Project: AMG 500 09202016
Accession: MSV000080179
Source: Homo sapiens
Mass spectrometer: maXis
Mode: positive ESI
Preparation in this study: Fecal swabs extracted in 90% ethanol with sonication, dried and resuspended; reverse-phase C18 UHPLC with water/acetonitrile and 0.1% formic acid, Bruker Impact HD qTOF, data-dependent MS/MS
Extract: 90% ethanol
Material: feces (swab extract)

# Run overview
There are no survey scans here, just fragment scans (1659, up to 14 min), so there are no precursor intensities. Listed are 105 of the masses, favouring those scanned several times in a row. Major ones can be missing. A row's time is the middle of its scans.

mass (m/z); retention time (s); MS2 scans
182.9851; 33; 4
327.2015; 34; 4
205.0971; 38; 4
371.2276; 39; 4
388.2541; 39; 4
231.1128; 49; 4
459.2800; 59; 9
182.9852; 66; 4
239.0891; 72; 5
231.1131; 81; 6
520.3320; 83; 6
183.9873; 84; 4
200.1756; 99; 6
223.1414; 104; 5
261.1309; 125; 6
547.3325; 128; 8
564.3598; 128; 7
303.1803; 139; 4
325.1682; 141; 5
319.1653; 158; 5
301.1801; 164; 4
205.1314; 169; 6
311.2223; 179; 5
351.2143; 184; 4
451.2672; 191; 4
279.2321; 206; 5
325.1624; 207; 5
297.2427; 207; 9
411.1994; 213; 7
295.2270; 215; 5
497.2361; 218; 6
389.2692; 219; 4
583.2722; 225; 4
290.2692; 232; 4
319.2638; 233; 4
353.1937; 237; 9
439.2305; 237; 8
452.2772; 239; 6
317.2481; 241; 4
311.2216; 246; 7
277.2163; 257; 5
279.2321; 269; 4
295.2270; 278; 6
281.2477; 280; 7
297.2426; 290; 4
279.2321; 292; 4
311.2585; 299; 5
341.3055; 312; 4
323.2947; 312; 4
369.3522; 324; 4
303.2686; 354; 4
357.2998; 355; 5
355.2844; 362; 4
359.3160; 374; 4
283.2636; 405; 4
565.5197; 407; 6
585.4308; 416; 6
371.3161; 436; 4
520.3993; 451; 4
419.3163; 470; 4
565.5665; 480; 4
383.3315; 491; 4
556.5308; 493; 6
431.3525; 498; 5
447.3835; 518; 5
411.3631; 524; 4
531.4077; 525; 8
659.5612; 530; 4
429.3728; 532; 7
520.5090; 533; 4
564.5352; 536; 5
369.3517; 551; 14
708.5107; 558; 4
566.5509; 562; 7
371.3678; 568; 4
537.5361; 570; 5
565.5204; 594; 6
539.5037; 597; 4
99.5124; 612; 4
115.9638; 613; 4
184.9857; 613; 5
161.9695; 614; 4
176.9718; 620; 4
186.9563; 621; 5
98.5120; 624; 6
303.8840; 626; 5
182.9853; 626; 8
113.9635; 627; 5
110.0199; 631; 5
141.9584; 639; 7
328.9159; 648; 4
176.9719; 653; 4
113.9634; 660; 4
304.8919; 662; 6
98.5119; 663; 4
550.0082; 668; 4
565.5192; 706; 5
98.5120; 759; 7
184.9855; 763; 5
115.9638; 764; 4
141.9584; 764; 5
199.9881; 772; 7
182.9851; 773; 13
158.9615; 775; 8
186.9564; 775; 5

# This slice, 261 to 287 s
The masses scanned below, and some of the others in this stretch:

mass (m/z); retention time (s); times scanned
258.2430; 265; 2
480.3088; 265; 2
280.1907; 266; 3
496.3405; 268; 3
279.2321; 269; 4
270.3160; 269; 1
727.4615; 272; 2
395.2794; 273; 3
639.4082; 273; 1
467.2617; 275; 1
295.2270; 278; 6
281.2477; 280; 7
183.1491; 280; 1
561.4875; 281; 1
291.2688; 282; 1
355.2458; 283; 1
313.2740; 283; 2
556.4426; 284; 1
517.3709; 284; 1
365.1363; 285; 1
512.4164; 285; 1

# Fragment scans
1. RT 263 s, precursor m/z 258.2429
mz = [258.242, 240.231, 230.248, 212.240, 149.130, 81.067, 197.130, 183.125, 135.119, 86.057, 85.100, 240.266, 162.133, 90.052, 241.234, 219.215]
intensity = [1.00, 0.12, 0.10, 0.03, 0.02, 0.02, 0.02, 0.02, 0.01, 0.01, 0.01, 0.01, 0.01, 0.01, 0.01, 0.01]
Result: Composition C15H32NO2+; not identified further. A better scan would help confirm this.
Annotated peaks: 85.100 = C6H13+; 230.248 = C14H32NO+ (CO lost); 240.231 = C15H30NO+ (H2O lost); 258.242 = precursor

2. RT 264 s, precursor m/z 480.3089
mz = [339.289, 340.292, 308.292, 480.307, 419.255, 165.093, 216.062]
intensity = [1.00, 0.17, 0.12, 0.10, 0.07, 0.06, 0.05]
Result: Lipid: LPE 18:1 (C23H46NO7P, [M+H]+). Double-bond position and branching are not determined.
Annotated peaks: 339.289 = C21H39O3+; 419.255 = C21H40O6P+ (C2H7NO lost); 480.307 = precursor

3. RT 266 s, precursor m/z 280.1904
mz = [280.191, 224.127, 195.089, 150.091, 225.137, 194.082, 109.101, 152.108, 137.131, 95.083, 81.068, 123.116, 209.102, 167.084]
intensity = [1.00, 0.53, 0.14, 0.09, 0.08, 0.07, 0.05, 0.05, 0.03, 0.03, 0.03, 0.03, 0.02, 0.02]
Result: C16H26NO3+; most likely C16H25NO3 as [M+H]+. No structure assigned. A better scan would help confirm this.
Chance of each structure for C16H25NO3 [M+H]+: 0.39 Axomadol, COc1cccc(C2(O)CC(O)CCC2CN(C)C)c1; 0.61 something else
Annotated peaks: 109.101 = C8H13+; 150.091 = C9H12NO+; 167.084 = C13H11+; 195.089 = C10H13NO3+•; 224.127 = C12H18NO3+ (C4H8 lost); 280.191 = precursor

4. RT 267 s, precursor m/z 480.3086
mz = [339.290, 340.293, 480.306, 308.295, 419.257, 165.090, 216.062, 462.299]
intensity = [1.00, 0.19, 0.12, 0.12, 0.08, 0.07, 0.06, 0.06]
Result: LPE 18:1, C23H46NO7P, [M+H]+; lysophosphatidylethanolamine by its class-specific fragments.
Annotated peaks: 308.295 = C20H38NO+; 339.290 = C21H39O3+; 462.299 = C23H45NO6P+ (H2O lost); 480.306 = precursor

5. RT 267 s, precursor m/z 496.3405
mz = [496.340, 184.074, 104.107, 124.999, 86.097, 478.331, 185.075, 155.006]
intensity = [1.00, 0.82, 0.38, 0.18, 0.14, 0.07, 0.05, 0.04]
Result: Level 3: LPC 16:0 | C24H50NO7P | [M+H]+. The spectrum gives chain length, not branching or attachment site.
Annotated peaks: 86.097 = C5H12N+; 104.107 = C5H14NO+; 124.999 = C2H6O4P+; 184.074 = C5H15NO4P+; 496.340 = precursor

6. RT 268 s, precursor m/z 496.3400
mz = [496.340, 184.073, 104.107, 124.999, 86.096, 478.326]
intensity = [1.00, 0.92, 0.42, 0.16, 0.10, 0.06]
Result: LPC 16:0, C24H50NO7P, [M+H]+; lysophosphatidylcholine by its class-specific fragments.
Annotated peaks: 86.096 = C5H12N+; 104.107 = C5H14NO+; 124.999 = C2H6O4P+; 184.073 = C5H15NO4P+; 496.340 = precursor

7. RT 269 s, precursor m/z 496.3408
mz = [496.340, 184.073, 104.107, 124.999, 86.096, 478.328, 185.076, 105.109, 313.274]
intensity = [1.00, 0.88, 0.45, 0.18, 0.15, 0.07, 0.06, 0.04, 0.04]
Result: [M+H]+ of LPC 16:0, C24H50NO7P (rule-based lipid annotation). The spectrum gives chain length, not branching or attachment site.
Annotated peaks: 86.096 = C5H12N+; 104.107 = C5H14NO+; 124.999 = C2H6O4P+; 184.073 = C5H15NO4P+; 313.274 = C19H37O3+; 478.328 = C24H49NO6P+ (H2O lost); 496.340 = precursor

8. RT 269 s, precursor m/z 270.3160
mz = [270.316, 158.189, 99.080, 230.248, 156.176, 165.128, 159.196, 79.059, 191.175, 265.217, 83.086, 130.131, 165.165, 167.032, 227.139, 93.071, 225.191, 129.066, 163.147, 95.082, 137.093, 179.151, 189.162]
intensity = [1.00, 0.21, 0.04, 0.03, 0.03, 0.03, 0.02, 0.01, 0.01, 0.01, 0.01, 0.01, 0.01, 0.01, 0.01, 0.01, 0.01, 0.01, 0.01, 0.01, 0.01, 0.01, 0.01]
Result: Ion formula probably C18H40N+. Class: Organonitrogen compounds.
Annotated peaks: 83.086 = C6H11+; 158.189 = C10H24N+; 270.316 = precursor

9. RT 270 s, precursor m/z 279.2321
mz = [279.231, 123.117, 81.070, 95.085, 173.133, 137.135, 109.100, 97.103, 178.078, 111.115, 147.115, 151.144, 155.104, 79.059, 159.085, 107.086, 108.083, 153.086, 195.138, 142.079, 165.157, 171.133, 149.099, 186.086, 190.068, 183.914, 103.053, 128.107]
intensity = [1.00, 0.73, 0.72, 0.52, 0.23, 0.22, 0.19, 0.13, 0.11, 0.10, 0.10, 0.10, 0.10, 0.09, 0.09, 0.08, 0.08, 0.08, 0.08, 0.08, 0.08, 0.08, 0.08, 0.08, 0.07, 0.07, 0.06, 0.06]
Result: Composition C18H31O2+; not identified further.
Annotated peaks: 81.070 = C6H9+; 95.085 = C7H11+; 103.053 = C8H7+; 107.086 = C8H11+; 123.117 = C9H15+; 195.138 = C12H19O2+ (C6H12 lost); 279.231 = precursor

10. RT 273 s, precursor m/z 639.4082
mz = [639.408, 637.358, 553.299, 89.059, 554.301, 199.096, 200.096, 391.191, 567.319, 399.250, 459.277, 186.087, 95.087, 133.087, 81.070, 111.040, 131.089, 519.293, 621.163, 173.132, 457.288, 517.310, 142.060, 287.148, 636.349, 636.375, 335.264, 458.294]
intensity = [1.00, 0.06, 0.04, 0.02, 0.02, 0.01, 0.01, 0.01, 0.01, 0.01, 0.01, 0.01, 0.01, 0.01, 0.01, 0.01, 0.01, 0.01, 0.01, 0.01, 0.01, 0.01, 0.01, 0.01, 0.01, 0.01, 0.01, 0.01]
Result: Fragments with one fitting formula: 173.132 C13H17+, 81.070 C6H9+. Formula: undetermined. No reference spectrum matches.

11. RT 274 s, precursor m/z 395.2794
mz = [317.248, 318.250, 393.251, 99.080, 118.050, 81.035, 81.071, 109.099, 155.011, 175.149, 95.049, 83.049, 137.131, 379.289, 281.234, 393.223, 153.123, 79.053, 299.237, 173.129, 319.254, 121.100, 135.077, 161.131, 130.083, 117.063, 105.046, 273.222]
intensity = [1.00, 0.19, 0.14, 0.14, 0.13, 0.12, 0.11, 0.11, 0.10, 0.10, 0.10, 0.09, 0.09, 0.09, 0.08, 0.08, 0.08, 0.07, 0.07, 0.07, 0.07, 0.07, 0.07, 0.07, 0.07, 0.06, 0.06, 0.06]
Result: Composition C23H39O5+; not identified further.
Annotated peaks: 81.071 = C6H9+; 83.049 = C5H7O+; 95.049 = C6H7O+; 99.080 = C6H11O+; 137.131 = C10H17+; 273.222 = C19H29O+; 299.237 = C21H31O+; 317.248 = C21H33O2+ (C2H6O3 lost)

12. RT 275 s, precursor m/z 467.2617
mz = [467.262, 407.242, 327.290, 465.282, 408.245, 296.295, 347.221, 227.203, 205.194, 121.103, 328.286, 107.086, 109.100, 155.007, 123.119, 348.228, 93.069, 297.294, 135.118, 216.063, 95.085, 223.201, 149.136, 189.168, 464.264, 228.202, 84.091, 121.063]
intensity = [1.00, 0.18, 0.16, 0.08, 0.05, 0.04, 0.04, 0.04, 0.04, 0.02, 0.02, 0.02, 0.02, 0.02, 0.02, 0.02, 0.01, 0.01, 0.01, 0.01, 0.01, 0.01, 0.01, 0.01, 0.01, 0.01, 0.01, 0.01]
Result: C23H40NaO8+; most likely C23H40O8 as [M+Na]+. No structure assigned. A better scan would help confirm this.
Annotated peaks: 95.085 = C7H11+; 107.086 = C8H11+; 109.100 = C8H13+; 121.063 = C6H10NaO+; 205.194 = C15H25+; 327.290 = C20H39O3+; 347.221 = C21H31O4+; 407.242 = C23H35O6+; 467.262 = precursor

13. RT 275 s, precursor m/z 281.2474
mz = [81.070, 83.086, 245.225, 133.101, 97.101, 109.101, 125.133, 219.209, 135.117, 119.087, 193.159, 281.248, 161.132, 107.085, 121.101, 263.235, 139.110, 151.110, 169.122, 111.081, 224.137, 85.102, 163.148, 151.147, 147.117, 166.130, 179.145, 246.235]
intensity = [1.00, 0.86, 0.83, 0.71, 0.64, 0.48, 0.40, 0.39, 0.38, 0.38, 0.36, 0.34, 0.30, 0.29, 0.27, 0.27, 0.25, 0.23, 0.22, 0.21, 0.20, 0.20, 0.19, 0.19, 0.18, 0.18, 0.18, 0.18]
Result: Composition C18H33O2+; not identified further.
Annotated peaks: 81.070 = C6H9+; 83.086 = C6H11+; 85.102 = C6H13+; 97.101 = C7H13+; 107.085 = C8H11+; 109.101 = C8H13+; 111.081 = C7H11O+; 121.101 = C9H13+; 125.133 = C9H17+; 133.101 = C10H13+; 135.117 = C10H15+; 147.117 = C11H15+; 151.147 = C11H19+; 163.148 = C12H19+; 169.122 = C10H17O2+; 193.159 = C13H21O+ (C5H12O lost); 281.248 = precursor

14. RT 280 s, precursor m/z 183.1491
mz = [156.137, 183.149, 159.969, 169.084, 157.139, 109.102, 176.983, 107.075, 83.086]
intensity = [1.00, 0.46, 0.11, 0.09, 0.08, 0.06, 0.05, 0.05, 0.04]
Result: C10H19N2O+; most likely C10H18N2O as [M+H]+. No structure assigned.
Annotated peaks: 83.086 = C6H11+; 109.102 = C8H13+ (C2H6N2O lost); 156.137 = C9H18NO+ (HCN lost); 183.149 = precursor

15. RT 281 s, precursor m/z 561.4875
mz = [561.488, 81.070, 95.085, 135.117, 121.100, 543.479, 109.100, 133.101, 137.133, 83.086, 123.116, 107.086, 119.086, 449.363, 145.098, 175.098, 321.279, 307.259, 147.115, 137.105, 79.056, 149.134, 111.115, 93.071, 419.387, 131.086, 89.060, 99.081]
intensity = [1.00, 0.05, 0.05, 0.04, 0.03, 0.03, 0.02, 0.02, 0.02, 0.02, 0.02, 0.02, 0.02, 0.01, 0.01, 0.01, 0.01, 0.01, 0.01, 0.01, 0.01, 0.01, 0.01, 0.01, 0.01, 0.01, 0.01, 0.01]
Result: Composition C36H65O4+; not identified further.
Annotated peaks: 81.070 = C6H9+; 83.086 = C6H11+; 93.071 = C7H9+; 95.085 = C7H11+; 99.081 = C6H11O+; 107.086 = C8H11+; 109.100 = C8H13+; 121.100 = C9H13+; 123.116 = C9H15+; 131.086 = C10H11+; 133.101 = C10H13+; 135.117 = C10H15+; 137.133 = C10H17+; 321.279 = C21H37O2+; 419.387 = C28H51O2+; 449.363 = C28H49O4+; 561.488 = precursor

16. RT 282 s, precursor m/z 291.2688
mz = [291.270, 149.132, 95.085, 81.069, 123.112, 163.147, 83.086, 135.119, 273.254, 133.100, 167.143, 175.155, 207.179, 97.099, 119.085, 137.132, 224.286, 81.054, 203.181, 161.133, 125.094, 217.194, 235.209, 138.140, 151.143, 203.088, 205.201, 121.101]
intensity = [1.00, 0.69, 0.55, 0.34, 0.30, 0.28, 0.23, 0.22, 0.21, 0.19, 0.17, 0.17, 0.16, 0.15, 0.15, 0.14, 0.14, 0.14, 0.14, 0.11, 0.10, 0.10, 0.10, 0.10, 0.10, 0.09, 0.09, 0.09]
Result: Fragments with one fitting formula: 167.143 C11H19O+, 163.147 C12H19+, 149.132 C11H17+, 137.132 C10H17+, 121.101 C9H13+, 95.085 C7H11+. Formula: undetermined. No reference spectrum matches.

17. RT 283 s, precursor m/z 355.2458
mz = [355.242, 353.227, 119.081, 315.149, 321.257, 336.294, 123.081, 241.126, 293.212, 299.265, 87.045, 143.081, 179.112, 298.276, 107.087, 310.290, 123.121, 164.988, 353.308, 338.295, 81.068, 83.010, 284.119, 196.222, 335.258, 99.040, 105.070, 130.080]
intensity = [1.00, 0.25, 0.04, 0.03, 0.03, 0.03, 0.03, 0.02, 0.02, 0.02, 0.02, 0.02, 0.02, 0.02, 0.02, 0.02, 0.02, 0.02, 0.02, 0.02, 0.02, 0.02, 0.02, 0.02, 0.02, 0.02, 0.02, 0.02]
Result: Mass differences fit H2S to 321.257. Fragments with one fitting formula: 143.081 C6H11N2O2+, 119.081 C4H11N2O2+, 105.070 C8H9+. Formula: undetermined. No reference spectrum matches.

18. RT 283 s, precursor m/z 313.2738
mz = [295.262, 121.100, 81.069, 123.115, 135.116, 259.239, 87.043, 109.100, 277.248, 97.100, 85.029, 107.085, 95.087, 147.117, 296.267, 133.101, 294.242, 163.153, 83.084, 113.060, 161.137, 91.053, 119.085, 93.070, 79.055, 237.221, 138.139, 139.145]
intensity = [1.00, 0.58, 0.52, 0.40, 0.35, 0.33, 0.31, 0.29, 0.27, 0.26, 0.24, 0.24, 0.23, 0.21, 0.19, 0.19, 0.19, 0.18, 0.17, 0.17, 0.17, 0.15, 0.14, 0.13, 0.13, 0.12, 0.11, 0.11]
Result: C19H37O3+; most likely C19H36O3 as [M+H]+. No structure assigned.
Annotated peaks: 79.055 = C6H7+; 81.069 = C6H9+; 85.029 = C4H5O2+; 87.043 = C4H7O2+; 91.053 = C7H7+; 93.070 = C7H9+; 97.100 = C7H13+; 107.085 = C8H11+; 113.060 = C6H9O2+; 119.085 = C9H11+; 121.100 = C9H13+; 133.101 = C10H13+; 135.116 = C10H15+; 147.117 = C11H15+; 237.221 = C16H29O+ (C3H8O2 lost)

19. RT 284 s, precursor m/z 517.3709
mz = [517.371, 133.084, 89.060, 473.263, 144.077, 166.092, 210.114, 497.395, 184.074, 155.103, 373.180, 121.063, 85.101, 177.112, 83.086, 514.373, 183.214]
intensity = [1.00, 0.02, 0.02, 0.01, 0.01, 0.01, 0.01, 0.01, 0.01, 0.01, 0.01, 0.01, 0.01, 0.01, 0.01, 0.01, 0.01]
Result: Ion formula probably C26H54NaO8+.

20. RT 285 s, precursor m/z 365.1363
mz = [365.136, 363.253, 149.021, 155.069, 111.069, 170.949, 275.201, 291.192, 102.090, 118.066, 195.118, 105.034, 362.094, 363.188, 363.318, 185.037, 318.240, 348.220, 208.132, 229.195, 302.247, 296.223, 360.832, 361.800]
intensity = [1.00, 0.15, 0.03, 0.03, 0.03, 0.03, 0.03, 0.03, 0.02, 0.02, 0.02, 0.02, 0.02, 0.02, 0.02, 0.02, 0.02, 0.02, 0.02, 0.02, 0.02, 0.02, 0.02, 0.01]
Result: Composition C20H22NaO5+; not identified further. This ion alone may not settle the call.

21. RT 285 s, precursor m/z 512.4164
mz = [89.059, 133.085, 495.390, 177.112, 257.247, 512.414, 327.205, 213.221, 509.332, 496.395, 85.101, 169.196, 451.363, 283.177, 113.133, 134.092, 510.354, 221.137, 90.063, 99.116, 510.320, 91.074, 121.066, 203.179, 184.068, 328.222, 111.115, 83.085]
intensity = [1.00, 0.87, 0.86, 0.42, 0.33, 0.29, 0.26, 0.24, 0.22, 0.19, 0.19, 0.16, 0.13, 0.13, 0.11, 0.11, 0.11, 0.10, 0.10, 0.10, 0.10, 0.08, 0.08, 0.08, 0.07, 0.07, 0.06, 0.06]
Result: Tentatively Dodecylheptaglycol, CCCCCCCCCCCCOCCOCCOCCOCCOCCOCCOCCO or a related isomer (C26H54O8, [M+NH4]+). Class: Organooxygen compounds.
Annotated peaks: 83.085 = C6H11+; 85.101 = C6H13+; 89.059 = C4H9O2+; 99.116 = C7H15+; 113.133 = C8H17+; 133.085 = C6H13O3+; 177.112 = C8H17O4+; 203.179 = C15H23+; 213.221 = C14H29O+; 221.137 = C10H21O5+; 257.247 = C16H33O2+; 451.363 = C24H51O7+ (C2H7NO lost); 495.390 = C26H55O8+ (NH3 lost); 512.414 = precursor

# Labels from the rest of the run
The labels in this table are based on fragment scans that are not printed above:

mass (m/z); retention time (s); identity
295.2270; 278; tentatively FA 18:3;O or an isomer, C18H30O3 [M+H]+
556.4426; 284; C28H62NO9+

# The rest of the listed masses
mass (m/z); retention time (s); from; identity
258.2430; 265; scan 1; probably C15H32NO2+
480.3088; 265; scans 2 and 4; LPE 18:1, C23H46NO7P [M+H]+
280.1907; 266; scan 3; probably C16H25NO3 [M+H]+
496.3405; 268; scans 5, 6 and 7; LPC 16:0, C24H50NO7P [M+H]+
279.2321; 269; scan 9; C18H31O2+
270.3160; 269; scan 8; tentatively C18H40N+
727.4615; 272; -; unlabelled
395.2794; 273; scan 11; C23H39O5+
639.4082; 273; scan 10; unlabelled
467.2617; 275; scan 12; probably C23H40O8 [M+Na]+
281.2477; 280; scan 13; C18H33O2+
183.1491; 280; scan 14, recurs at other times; probably C10H18N2O [M+H]+ (perhaps background, or a peak's tail)
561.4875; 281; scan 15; C36H65O4+
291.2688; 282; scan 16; unlabelled
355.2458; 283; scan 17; unlabelled
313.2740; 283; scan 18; probably C19H36O3 [M+H]+
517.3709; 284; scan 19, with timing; probably [M+Na]+ of the molecule that gives 512.4164 (tentatively Dodecylheptaglycol or an isomer), usually a lab contaminant
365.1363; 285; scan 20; probably C20H22NaO5+
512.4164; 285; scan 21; tentatively Dodecylheptaglycol or an isomer, C26H54O8 [M+NH4]+, usually a lab contaminant

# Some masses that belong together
- At 285 s, 2 masses probably come from one molecule, tentatively Dodecylheptaglycol or an isomer (C26H54O8), usually a lab contaminant: 512.4164 [M+NH4]+ and 517.3709 [M+Na]+.